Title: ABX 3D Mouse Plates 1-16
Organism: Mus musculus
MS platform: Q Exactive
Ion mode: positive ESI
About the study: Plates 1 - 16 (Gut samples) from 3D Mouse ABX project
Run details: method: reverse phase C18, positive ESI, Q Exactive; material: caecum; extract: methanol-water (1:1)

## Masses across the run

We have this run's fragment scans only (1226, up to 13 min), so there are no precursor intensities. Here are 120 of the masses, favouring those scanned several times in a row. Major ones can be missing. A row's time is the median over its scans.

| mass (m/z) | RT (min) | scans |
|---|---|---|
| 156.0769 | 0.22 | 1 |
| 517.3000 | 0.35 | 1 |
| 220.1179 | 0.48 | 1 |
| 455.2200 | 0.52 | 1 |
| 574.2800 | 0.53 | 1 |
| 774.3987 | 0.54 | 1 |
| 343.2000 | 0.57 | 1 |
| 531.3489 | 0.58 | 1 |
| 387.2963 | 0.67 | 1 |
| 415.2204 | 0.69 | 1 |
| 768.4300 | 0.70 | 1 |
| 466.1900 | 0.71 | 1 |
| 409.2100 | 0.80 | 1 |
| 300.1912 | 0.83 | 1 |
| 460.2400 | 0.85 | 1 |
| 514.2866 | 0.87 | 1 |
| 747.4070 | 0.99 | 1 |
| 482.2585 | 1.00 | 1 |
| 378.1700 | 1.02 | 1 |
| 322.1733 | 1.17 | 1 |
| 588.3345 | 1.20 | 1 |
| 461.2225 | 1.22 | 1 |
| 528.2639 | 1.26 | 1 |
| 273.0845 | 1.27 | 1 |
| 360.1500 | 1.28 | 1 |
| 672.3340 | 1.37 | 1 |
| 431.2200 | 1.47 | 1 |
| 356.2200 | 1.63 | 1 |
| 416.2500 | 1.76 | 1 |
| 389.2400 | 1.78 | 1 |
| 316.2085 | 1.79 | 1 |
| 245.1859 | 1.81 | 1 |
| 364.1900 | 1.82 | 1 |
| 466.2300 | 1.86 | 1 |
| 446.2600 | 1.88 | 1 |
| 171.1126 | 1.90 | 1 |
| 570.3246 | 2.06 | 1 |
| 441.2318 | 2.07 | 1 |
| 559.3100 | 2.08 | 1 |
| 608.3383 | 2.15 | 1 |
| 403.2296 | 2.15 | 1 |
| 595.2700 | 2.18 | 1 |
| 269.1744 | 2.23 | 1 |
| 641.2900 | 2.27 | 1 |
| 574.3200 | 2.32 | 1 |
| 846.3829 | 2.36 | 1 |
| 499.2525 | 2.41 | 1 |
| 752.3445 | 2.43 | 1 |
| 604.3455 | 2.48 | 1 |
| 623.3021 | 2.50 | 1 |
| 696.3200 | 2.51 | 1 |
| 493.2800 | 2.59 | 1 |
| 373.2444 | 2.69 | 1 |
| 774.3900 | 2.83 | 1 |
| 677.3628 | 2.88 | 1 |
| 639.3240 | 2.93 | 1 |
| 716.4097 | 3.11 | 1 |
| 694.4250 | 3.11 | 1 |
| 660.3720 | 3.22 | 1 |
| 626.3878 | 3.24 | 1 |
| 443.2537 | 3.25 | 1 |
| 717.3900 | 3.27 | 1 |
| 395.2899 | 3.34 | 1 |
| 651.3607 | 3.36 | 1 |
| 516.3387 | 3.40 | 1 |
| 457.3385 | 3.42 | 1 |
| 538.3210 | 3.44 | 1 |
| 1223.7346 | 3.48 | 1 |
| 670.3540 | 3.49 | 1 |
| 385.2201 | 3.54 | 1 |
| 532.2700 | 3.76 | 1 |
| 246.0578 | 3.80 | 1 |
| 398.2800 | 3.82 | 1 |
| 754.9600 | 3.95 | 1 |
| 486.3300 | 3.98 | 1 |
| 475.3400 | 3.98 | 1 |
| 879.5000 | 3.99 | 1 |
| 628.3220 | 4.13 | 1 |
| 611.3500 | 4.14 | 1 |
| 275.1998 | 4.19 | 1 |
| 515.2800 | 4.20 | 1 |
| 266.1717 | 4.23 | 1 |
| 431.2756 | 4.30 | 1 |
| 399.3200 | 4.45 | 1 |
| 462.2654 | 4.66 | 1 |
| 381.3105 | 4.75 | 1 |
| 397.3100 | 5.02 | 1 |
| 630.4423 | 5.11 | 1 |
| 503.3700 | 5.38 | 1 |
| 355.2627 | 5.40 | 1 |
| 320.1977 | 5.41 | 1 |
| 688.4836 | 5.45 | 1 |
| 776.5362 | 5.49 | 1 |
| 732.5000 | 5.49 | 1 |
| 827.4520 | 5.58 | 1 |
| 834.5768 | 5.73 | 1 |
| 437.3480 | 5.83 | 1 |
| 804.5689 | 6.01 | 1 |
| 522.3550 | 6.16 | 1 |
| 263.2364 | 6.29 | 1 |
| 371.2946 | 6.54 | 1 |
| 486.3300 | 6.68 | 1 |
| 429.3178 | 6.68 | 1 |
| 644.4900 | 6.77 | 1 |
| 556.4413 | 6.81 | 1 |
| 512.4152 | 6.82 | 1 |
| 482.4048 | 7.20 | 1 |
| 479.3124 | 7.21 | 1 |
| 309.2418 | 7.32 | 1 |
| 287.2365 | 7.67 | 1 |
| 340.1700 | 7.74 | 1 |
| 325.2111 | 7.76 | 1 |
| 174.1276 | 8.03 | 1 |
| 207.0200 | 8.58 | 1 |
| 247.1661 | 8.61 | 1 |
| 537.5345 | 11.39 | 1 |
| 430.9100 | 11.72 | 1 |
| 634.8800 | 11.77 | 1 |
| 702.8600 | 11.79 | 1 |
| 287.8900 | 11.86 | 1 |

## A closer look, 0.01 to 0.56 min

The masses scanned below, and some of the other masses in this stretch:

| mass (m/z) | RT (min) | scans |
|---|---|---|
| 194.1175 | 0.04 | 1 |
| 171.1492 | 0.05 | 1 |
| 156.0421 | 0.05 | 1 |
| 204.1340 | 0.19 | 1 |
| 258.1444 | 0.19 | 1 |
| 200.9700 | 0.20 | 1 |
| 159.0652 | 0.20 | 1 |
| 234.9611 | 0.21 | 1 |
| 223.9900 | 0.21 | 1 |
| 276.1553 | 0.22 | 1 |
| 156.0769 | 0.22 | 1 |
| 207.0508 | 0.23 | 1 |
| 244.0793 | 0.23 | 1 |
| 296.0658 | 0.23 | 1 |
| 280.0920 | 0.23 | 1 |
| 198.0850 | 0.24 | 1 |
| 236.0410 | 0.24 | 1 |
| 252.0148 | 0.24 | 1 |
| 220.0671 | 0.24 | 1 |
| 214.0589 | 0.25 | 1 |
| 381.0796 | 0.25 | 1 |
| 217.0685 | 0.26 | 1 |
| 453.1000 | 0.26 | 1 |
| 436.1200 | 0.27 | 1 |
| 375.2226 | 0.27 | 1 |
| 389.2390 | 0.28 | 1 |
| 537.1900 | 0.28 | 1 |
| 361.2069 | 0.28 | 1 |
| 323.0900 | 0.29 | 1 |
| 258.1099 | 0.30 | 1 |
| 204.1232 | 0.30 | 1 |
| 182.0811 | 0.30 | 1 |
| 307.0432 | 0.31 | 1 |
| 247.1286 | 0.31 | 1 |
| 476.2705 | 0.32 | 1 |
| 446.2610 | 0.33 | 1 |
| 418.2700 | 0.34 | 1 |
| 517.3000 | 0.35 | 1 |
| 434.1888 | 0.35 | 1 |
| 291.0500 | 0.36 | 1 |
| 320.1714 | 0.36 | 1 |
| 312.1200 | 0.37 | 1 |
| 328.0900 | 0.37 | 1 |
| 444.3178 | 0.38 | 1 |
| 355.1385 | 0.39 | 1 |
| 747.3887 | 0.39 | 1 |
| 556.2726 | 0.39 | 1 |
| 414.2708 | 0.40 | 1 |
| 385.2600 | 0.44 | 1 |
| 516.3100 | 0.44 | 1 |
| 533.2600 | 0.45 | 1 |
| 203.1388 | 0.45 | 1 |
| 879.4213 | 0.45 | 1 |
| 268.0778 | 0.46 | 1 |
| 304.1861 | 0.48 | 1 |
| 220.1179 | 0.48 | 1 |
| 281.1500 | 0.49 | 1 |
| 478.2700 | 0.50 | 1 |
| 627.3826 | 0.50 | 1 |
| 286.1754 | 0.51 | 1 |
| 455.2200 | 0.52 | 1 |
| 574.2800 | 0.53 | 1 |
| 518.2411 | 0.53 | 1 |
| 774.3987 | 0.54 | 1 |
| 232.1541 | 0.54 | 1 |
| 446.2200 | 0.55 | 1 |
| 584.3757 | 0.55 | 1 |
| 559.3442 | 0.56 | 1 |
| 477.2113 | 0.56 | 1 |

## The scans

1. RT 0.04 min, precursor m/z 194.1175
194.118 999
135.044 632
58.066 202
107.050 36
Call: [M]+ of C11H16NO2; best candidate, uncertain: (4-carboxyphenyl)methyl-trimethylazanium, C[N+](C)(C)Cc1ccc(C(=O)O)cc1. (p = 0.58).
Possible structures for C11H16NO2 [M]+ (probability): (4-carboxyphenyl)methyl-trimethylazanium, C[N+](C)(C)Cc1ccc(C(=O)O)cc1: 0.58; (3-carboxyphenyl)methyl-trimethylazanium, C[N+](C)(C)Cc1cccc(C(=O)O)c1: 0.06; other: 0.36
Annotated peaks: 194.118 precursor; 135.044 C8H7O2+ (C3H9N lost); 107.050 C7H7O+ (C4H9NO lost); 58.066 C3H8N+

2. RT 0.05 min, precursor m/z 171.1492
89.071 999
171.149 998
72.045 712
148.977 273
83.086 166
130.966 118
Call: C9H19N2O+; most likely C9H18N2O as [M+H]+. No structure assigned. (p = 0.89).
Possible structures for C9H18N2O [M+H]+ (probability): 3-Cyclohexyl-1,1-dimethylurea, CN(C)C(=O)NC1CCCCC1: 0.28; other: 0.72
Annotated peaks: 171.149 precursor; 89.071 C3H9N2O+ (C6H10 lost); 83.086 C6H11+ (C3H8N2O lost); 72.045 C3H6NO+ (C6H13N lost)

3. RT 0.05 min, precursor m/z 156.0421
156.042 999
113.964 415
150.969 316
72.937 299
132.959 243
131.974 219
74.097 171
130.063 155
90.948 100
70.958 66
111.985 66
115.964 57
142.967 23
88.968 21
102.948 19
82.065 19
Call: Likely inorganic or metal-containing ion. A better scan would help confirm this. (p = 0.78)

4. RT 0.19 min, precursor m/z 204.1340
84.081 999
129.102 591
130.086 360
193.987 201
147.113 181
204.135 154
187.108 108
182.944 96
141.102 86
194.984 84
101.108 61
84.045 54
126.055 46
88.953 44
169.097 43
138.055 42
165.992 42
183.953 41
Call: [M+H]+ of C8H17N3O3; probably GK dipeptide, NCCCCC(NC(=O)CN)C(=O)O or a near isomer. (p = 0.74).
Annotated peaks: 204.135 precursor; 187.108 C8H15N2O3+ (NH3 lost); 169.097 C8H13N2O2+ (H2O + NH3 lost); 147.113 C6H15N2O2+ (C2H3NO lost); 141.102 C7H13N2O+ (CH5NO2 lost); 130.086 C6H12NO2+ (C2H6N2O lost); 126.055 C6H8NO2+; 101.108 C5H13N2+; 84.081 C5H10N+; 84.045 C4H6NO+

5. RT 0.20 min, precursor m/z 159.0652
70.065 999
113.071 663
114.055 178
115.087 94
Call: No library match. No formula scored well. By mass alone: 114.055 C5H8NO2+, 113.071 C5H9N2O+.

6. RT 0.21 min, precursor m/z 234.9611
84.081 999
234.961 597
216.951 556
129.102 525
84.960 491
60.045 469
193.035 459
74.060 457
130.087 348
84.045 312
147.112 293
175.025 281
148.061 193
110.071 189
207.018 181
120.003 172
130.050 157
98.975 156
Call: Likely inorganic or metal-containing ion. A better scan would help confirm this. (p = 0.78)

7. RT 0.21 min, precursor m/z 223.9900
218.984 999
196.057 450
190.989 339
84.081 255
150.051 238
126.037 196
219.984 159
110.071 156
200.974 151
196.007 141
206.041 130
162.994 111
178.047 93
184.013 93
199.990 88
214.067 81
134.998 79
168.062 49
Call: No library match. No formula scored well.

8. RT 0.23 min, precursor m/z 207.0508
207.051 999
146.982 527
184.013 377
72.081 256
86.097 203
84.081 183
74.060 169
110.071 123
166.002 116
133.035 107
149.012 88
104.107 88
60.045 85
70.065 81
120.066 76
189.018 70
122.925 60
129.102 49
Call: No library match. No formula scored well. By mass alone: 110.071 C5H8N3+, 60.045 C2H6NO+. Possible markers: 110.071 (histidine immonium).

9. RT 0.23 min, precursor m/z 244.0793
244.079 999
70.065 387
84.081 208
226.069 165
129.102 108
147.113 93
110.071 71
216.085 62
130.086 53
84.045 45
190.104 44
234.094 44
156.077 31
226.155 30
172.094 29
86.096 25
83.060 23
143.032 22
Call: C8H15NNaO6+; most likely C8H15NO6 as [M+Na]+. No structure assigned. A better scan would help confirm this. (p = 0.82).
Possible structures for C8H15NO6 [M+Na]+ (probability): N-acetylglucosamine, CC(=O)NC1C(O)OC(CO)C(O)C1O: 0.20; CN(C=O)C1C(O)OC(CO)C(O)C1O: 0.11; N-Acetyl-D-Mannosamine, CC(=O)NC(C=O)C(O)C(O)C(O)CO: 0.07; other: 0.62
Annotated peaks: 244.079 precursor; 226.069 C8H13NNaO5+ (H2O lost); 216.085 C7H15NNaO5+ (CO lost); 172.094 C6H15NNaO3+ (C2O3 lost); 143.032 C4H8NaO4+; 130.086 C6H12NO2+; 86.096 C5H12N+; 84.081 C5H10N+; 84.045 C4H6NO+; 70.065 C4H8N+

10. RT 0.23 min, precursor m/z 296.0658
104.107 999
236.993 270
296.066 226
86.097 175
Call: Likely Glycero-3-phosphocholine, C[N+](C)(C)CCOP(=O)([O-])OCC(O)CO (C8H20NO6P, [M+K]+). (p = 0.87). Likely class: Glycerophospholipids.
Possible structures for C8H20NO6P [M+K]+ (probability): Glycero-3-phosphocholine, C[N+](C)(C)CCOP(=O)([O-])OCC(O)CO: 0.87; other: 0.13
Annotated peaks: 296.066 precursor; 236.993 C5H11KO6P+ from *CCOP(=O)([O-])OCC(O)CO; 104.107 C5H14NO+ choline; 86.097 C5H12N+

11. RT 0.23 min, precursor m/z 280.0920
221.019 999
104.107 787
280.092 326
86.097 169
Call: Comes out with scan 10, and the two masses fit one molecule, C8H20NO6P, as [M+K]+ there and [M+Na]+ here. Best structure, with high confidence: Glycero-3-phosphocholine, C[N+](C)(C)CCOP(=O)([O-])OCC(O)CO (C8H20NO6P, [M+Na]+). (p = 0.98). Likely class: Glycerophospholipids.
Possible structures for C8H20NO6P [M+Na]+ (probability): Glycero-3-phosphocholine, C[N+](C)(C)CCOP(=O)([O-])OCC(O)CO: 0.98; other: 0.02
Annotated peaks: 280.092 precursor; 221.019 C5H11NaO6P+ from *CCOP(=O)([O-])OCC(O)CO; 104.107 C5H14NO+ choline; 86.097 C5H12N+

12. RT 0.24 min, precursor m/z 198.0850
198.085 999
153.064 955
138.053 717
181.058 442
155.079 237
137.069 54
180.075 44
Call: [M+Na]+, C6H13N3O3, NC(=O)NCCCC(N)C(=O)O, Citrulline [level 2]. Belongs to Organic acids and derivatives / Carboxylic acids and derivatives.
Annotated peaks: 198.085 precursor; 181.058 C6H10N2NaO3+ (NH3 lost); 180.075 C6H11N3NaO2+ (H2O lost); 155.079 C5H12N2NaO2+ (HNCO lost); 153.064 C5H10N2NaO2+ (CH3NO lost); 138.053 C5H9NNaO2+ (CH4N2O lost); 137.069 C5H10N2NaO+ (CH3NO2 lost)

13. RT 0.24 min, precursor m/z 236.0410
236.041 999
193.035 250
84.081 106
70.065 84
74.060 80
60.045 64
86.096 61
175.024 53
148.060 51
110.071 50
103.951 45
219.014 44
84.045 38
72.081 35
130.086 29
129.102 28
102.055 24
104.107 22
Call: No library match. Candidate ion formulas, none certain: C8H14NO3S2+ 0.48. Precursor loses NH3 to 219.014, HNCO to 193.035. By mass alone: 148.060 C5H10NO4+, 102.055 C4H8NO2+, 74.060 C3H8NO+, 60.045 C2H6NO+.

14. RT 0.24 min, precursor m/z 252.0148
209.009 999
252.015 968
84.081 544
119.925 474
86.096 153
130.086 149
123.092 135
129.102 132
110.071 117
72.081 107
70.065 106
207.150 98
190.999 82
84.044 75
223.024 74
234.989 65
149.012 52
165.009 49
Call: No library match. No formula scored well. Precursor loses HNCO to 209.009.

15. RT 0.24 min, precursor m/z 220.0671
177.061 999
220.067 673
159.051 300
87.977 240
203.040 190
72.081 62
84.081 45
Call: Elutes with scan 12, and the two masses fit one molecule, C6H13N3O3, as [M+Na]+ there and [M+2Na-H]+ here. From this scan alone: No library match. No formula scored well. Precursor loses NH3 to 203.040, HNCO to 177.061.

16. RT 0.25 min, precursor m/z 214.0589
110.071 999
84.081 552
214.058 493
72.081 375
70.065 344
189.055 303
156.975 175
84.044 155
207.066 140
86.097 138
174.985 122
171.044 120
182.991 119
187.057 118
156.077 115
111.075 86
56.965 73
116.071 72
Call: Comes out with scan 12, and the two masses fit one molecule, C6H13N3O3, as [M+Na]+ there and [M+K]+ here. [M+K]+ of C6H13N3O3; best candidate, uncertain: Citrulline, NC(=O)NCCCC(N)C(=O)O. (p = 0.55).
Possible structures for C6H13N3O3 [M+K]+ (probability): Citrulline, NC(=O)NCCCC(N)C(=O)O: 0.55; other: 0.45
Annotated peaks: 214.058 precursor; 156.077 C6H10N3O2+; 116.071 C5H10NO2+ (CH3KN2O lost); 110.071 C5H8N3+; 86.097 C5H12N+; 84.081 C5H10N+; 84.044 C4H6NO+; 72.081 C4H10N+; 70.065 C4H8N+

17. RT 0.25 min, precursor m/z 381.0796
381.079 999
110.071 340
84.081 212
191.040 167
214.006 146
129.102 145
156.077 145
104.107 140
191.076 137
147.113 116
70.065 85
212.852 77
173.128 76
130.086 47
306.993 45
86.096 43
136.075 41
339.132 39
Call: Likely inorganic or metal-containing ion. A better scan would help confirm this. (p = 0.78)

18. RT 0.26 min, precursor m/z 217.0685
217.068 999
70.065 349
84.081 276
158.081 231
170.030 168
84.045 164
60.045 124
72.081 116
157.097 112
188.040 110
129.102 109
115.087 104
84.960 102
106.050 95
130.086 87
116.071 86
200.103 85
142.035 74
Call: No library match. No formula scored well. By mass alone: 106.050 C3H8NO3+, 84.045 C4H6NO+, 70.065 C4H8N+, 60.045 C2H6NO+. Possible markers: 84.045 (glutamate or glutamine fragment), 70.065 (proline immonium).

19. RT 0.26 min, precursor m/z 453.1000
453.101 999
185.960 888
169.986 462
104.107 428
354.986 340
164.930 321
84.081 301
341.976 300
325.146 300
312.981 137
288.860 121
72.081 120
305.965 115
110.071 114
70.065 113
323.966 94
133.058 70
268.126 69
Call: Tentatively glycerol-3-phosphoethanolamine, NCCOP(=O)(O)OCC(O)CO or a related isomer (C5H14NO6P, [2M+Na]+). This ion alone may not settle the call. (p = 0.54).
Annotated peaks: 453.101 precursor; 104.107 C5H14NO+; 84.081 C5H10N+; 72.081 C4H10N+; 70.065 C4H8N+

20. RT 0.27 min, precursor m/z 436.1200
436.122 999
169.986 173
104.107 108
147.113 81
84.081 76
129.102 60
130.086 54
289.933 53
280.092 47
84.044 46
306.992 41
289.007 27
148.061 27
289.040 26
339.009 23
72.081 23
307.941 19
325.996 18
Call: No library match. Candidate ion formulas, none certain: C16H26N3O7S2+ 0.25. By mass alone: 148.061 C5H10NO4+, 147.113 C6H15N2O2+, 130.086 C6H12NO2+, 104.107 C5H14NO+, 84.081 C5H10N+, 84.044 C4H6NO+, 72.081 C4H10N+. Possible markers: 104.107 (choline), 84.081 (lysine or pipecolate immonium), 84.044 (glutamate or glutamine fragment).

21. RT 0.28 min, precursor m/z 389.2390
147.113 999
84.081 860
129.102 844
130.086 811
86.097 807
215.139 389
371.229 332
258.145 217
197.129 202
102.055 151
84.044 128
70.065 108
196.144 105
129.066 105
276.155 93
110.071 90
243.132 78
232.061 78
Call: Tentatively glutamylleucyllysine, CC(C)CC(NC(=O)C(N)CCC(=O)O)C(=O)NC(CCCCN)C(=O)O or a related isomer (C17H32N4O6, [M+H]+). (p = 0.52). Likely class: Polypeptides.
Possible structures for C17H32N4O6 [M+H]+ (probability): glutamylleucyllysine, CC(C)CC(NC(=O)C(N)CCC(=O)O)C(=O)NC(CCCCN)C(=O)O: 0.21; leucylglutamyllysine, CC(C)CC(N)C(=O)NC(CCC(=O)O)C(=O)NC(CCCCN)C(=O)O: 0.09; glutamylisoleucyllysine, CCC(C)C(NC(=O)C(N)CCC(=O)O)C(=O)NC(CCCCN)C(=O)O: 0.06; IEK, CCC(C)C(N)C(=O)NC(CCC(=O)O)C(=O)NC(CCCCN)C(=O)O: 0.04; other: 0.60
Annotated peaks: 371.229 C17H31N4O5+ (H2O lost); 276.155 C11H22N3O5+; 258.145 C11H20N3O4+; 215.139 C10H19N2O3+; 197.129 C10H17N2O2+; 196.144 C10H18N3O+; 147.113 C6H15N2O2+; 130.086 C6H12NO2+; 129.066 C5H9N2O2+; 110.071 C5H8N3+; 102.055 C4H8NO2+; 86.097 C5H12N+; 84.081 C5H10N+; 84.044 C4H6NO+; 70.065 C4H8N+

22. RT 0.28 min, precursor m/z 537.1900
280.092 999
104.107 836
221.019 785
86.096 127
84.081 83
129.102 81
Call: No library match. No formula scored well. By mass alone: 104.107 C5H14NO+, 86.096 C5H12N+, 84.081 C5H10N+. Possible markers: 104.107 (choline).

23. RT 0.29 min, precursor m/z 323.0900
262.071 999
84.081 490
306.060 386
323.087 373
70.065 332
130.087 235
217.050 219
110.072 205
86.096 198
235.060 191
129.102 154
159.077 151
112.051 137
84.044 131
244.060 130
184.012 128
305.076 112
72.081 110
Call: Tentative composition C14H16ClN4O3+. (p = 0.63).
Annotated peaks: 323.087 precursor; 217.050 C7H10ClN4O2+; 159.077 C6H11N2O3+; 130.087 C6H12NO2+; 112.051 C4H6N3O+; 110.072 C5H8N3+; 86.096 C5H12N+; 84.081 C5H10N+; 84.044 C4H6NO+; 72.081 C4H10N+; 70.065 C4H8N+

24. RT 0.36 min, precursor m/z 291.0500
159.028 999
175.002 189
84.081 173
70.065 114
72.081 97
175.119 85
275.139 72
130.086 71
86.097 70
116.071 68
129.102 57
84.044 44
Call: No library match. No formula scored well. By mass alone: 130.086 C6H12NO2+, 116.071 C5H10NO2+, 86.097 C5H12N+, 84.081 C5H10N+, 72.081 C4H10N+, 70.065 C4H8N+. Possible markers: 84.081 (lysine or pipecolate immonium).

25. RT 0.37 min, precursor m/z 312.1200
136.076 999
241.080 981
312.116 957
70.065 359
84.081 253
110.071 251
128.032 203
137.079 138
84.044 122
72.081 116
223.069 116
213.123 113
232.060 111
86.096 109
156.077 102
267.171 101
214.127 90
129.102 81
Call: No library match. No formula scored well. By mass alone: 156.077 C6H10N3O2+, 136.076 C8H10NO+, 110.071 C5H8N3+, 86.096 C5H12N+, 84.081 C5H10N+, 84.044 C4H6NO+, 72.081 C4H10N+, 70.065 C4H8N+. Possible markers: 136.076 (tyrosine immonium), 110.071 (histidine immonium), 84.081 (lysine or pipecolate immonium).

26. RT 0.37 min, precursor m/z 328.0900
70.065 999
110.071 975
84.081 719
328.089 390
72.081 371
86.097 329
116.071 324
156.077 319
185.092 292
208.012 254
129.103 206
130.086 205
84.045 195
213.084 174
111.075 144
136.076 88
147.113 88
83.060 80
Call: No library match. Candidate ion formulas, none certain: C9H19N3O8P+ 0.49. By mass alone: 156.077 C6H10N3O2+, 147.113 C6H15N2O2+, 136.076 C8H10NO+, 130.086 C6H12NO2+, 116.071 C5H10NO2+, 110.071 C5H8N3+, 86.097 C5H12N+, 84.081 C5H10N+, 84.045 C4H6NO+, 83.060 C4H7N2+, 72.081 C4H10N+, 70.065 C4H8N+. Possible markers: 110.071 (histidine immonium), 86.097 (leucine or isoleucine immonium), 84.081 (lysine or pipecolate immonium).

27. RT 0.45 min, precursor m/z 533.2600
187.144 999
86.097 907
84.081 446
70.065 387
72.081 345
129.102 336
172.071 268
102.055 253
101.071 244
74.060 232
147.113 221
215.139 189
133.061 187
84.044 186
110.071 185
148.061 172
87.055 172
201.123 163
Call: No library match. Candidate ion formulas, none certain: C26H37N4O8+ 0.24. By mass alone: 172.071 C6H10N3O3+, 148.061 C5H10NO4+, 147.113 C6H15N2O2+, 110.071 C5H8N3+, 102.055 C4H8NO2+, 101.071 C4H9N2O+, 87.055 C3H7N2O+, 86.097 C5H12N+, 84.081 C5H10N+, 84.044 C4H6NO+, 74.060 C3H8NO+, 72.081 C4H10N+, 70.065 C4H8N+. Possible markers: 110.071 (histidine immonium), 86.097 (leucine or isoleucine immonium), 84.081 (lysine or pipecolate immonium).

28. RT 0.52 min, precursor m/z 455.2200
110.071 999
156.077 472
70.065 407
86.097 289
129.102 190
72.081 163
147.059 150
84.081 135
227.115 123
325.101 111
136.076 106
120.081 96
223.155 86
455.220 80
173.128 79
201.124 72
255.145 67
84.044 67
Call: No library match. No formula scored well. By mass alone: 173.128 C8H17N2O2+, 156.077 C6H10N3O2+, 136.076 C8H10NO+, 120.081 C8H10N+, 110.071 C5H8N3+, 86.097 C5H12N+, 84.081 C5H10N+, 84.044 C4H6NO+, 72.081 C4H10N+, 70.065 C4H8N+. Possible markers: 110.071 (histidine immonium), 86.097 (leucine or isoleucine immonium), 70.065 (proline immonium).

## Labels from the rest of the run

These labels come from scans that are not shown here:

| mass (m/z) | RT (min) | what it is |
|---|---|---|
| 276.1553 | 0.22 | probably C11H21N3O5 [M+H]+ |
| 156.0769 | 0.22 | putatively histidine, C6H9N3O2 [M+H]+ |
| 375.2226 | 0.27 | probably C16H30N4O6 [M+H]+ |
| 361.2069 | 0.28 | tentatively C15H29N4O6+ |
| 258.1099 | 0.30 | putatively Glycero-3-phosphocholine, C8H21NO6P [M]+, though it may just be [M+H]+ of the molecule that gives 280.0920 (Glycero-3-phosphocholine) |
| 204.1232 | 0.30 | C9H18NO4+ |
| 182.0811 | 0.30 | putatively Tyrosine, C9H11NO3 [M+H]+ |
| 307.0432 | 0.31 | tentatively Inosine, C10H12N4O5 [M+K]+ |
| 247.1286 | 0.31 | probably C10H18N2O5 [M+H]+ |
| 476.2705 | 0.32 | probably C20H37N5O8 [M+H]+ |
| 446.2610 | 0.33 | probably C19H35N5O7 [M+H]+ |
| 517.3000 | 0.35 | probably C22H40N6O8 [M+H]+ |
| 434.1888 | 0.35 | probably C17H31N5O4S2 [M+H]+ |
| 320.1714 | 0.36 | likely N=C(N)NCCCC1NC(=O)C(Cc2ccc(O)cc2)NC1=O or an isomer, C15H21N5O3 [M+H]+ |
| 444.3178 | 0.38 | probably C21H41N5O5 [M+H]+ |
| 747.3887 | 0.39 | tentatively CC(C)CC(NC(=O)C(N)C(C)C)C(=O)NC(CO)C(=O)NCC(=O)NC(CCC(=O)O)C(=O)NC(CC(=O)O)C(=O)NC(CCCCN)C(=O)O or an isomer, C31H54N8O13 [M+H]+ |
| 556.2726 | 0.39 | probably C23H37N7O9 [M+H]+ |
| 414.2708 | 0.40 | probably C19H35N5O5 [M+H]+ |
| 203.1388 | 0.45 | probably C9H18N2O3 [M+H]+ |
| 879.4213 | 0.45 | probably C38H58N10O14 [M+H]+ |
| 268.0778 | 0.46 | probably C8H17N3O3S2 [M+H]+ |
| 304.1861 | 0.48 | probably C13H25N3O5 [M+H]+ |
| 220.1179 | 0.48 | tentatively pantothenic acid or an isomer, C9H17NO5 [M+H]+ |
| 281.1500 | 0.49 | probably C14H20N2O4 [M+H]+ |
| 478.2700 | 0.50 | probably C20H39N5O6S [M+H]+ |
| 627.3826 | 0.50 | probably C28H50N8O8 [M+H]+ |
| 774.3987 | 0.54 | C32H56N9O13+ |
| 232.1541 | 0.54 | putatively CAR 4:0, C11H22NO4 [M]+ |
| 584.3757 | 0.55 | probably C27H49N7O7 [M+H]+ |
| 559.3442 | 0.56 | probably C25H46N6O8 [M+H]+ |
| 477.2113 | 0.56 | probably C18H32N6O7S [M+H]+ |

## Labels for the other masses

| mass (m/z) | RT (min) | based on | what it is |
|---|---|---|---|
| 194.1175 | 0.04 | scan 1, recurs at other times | tentatively (4-carboxyphenyl)methyl-trimethylazanium, C11H16NO2 [M]+, usually a lab contaminant (perhaps background, or a peak's tail) |
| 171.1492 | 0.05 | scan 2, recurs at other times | probably C9H18N2O [M+H]+ (perhaps background, or a peak's tail) |
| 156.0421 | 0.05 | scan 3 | probably an inorganic or metal-containing ion |
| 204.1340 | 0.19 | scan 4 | likely GK dipeptide or an isomer, C8H17N3O3 [M+H]+ |
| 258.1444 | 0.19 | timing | probably [M+H-H2O]+ of the molecule that gives 276.1553 (C11H21N3O5) |
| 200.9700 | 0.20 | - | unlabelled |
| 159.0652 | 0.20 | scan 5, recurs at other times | unlabelled (perhaps background, or a peak's tail) |
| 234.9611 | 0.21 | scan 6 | probably an inorganic or metal-containing ion |
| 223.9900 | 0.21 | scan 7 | unlabelled |
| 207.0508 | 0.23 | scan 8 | unlabelled |
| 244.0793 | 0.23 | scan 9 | probably C8H15NO6 [M+Na]+ |
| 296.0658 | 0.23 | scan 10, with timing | probably [M+K]+ of the molecule that gives 280.0920 (Glycero-3-phosphocholine) |
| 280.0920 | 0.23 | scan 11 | Glycero-3-phosphocholine, C8H20NO6P [M+Na]+ |
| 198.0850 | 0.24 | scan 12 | putatively Citrulline, C6H13N3O3 [M+Na]+ |
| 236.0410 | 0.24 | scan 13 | unlabelled |
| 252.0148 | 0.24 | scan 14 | unlabelled |
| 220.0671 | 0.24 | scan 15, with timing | probably [M+2Na-H]+ of the molecule that gives 198.0850 (putatively Citrulline) |
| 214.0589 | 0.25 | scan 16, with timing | probably [M+K]+ of the molecule that gives 198.0850 (putatively Citrulline) |
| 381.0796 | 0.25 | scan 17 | probably an inorganic or metal-containing ion |
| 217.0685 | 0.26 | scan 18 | unlabelled |
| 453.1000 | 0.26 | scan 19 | tentatively glycerol-3-phosphoethanolamine or an isomer, C5H14NO6P [2M+Na]+ |
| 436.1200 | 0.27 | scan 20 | unlabelled |
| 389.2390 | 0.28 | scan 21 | tentatively glutamylleucyllysine or an isomer, C17H32N4O6 [M+H]+ |
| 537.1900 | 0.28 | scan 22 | unlabelled |
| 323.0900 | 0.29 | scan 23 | tentatively C14H16ClN4O3+ |
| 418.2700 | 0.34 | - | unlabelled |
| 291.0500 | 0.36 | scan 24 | unlabelled |
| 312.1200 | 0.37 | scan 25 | unlabelled |
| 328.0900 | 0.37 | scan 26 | unlabelled |
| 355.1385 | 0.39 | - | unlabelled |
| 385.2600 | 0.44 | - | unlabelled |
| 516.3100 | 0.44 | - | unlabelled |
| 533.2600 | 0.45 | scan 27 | unlabelled |
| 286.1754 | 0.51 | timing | probably [M+H-H2O]+ of the molecule that gives 304.1861 (C13H25N3O5) |
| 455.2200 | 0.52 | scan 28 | unlabelled |
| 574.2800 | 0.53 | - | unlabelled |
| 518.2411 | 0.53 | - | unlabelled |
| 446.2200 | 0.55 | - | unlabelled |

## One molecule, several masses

- At 0.22 min, 2 masses probably come from one molecule, C11H21N3O5: 276.1553 [M+H]+ and 258.1444 [M+H-H2O]+.
- At 0.23 min, 2 masses probably come from one molecule, Glycero-3-phosphocholine (C8H20NO6P): 280.0920 [M+Na]+ and 296.0658 [M+K]+.
- At 0.24 min, 3 masses probably come from one molecule, putatively Citrulline (C6H13N3O3): 198.0850 [M+Na]+, 214.0589 [M+K]+ and 220.0671 [M+2Na-H]+.
- At 0.48 min, 2 masses probably come from one molecule, C13H25N3O5: 304.1861 [M+H]+ and 286.1754 [M+H-H2O]+.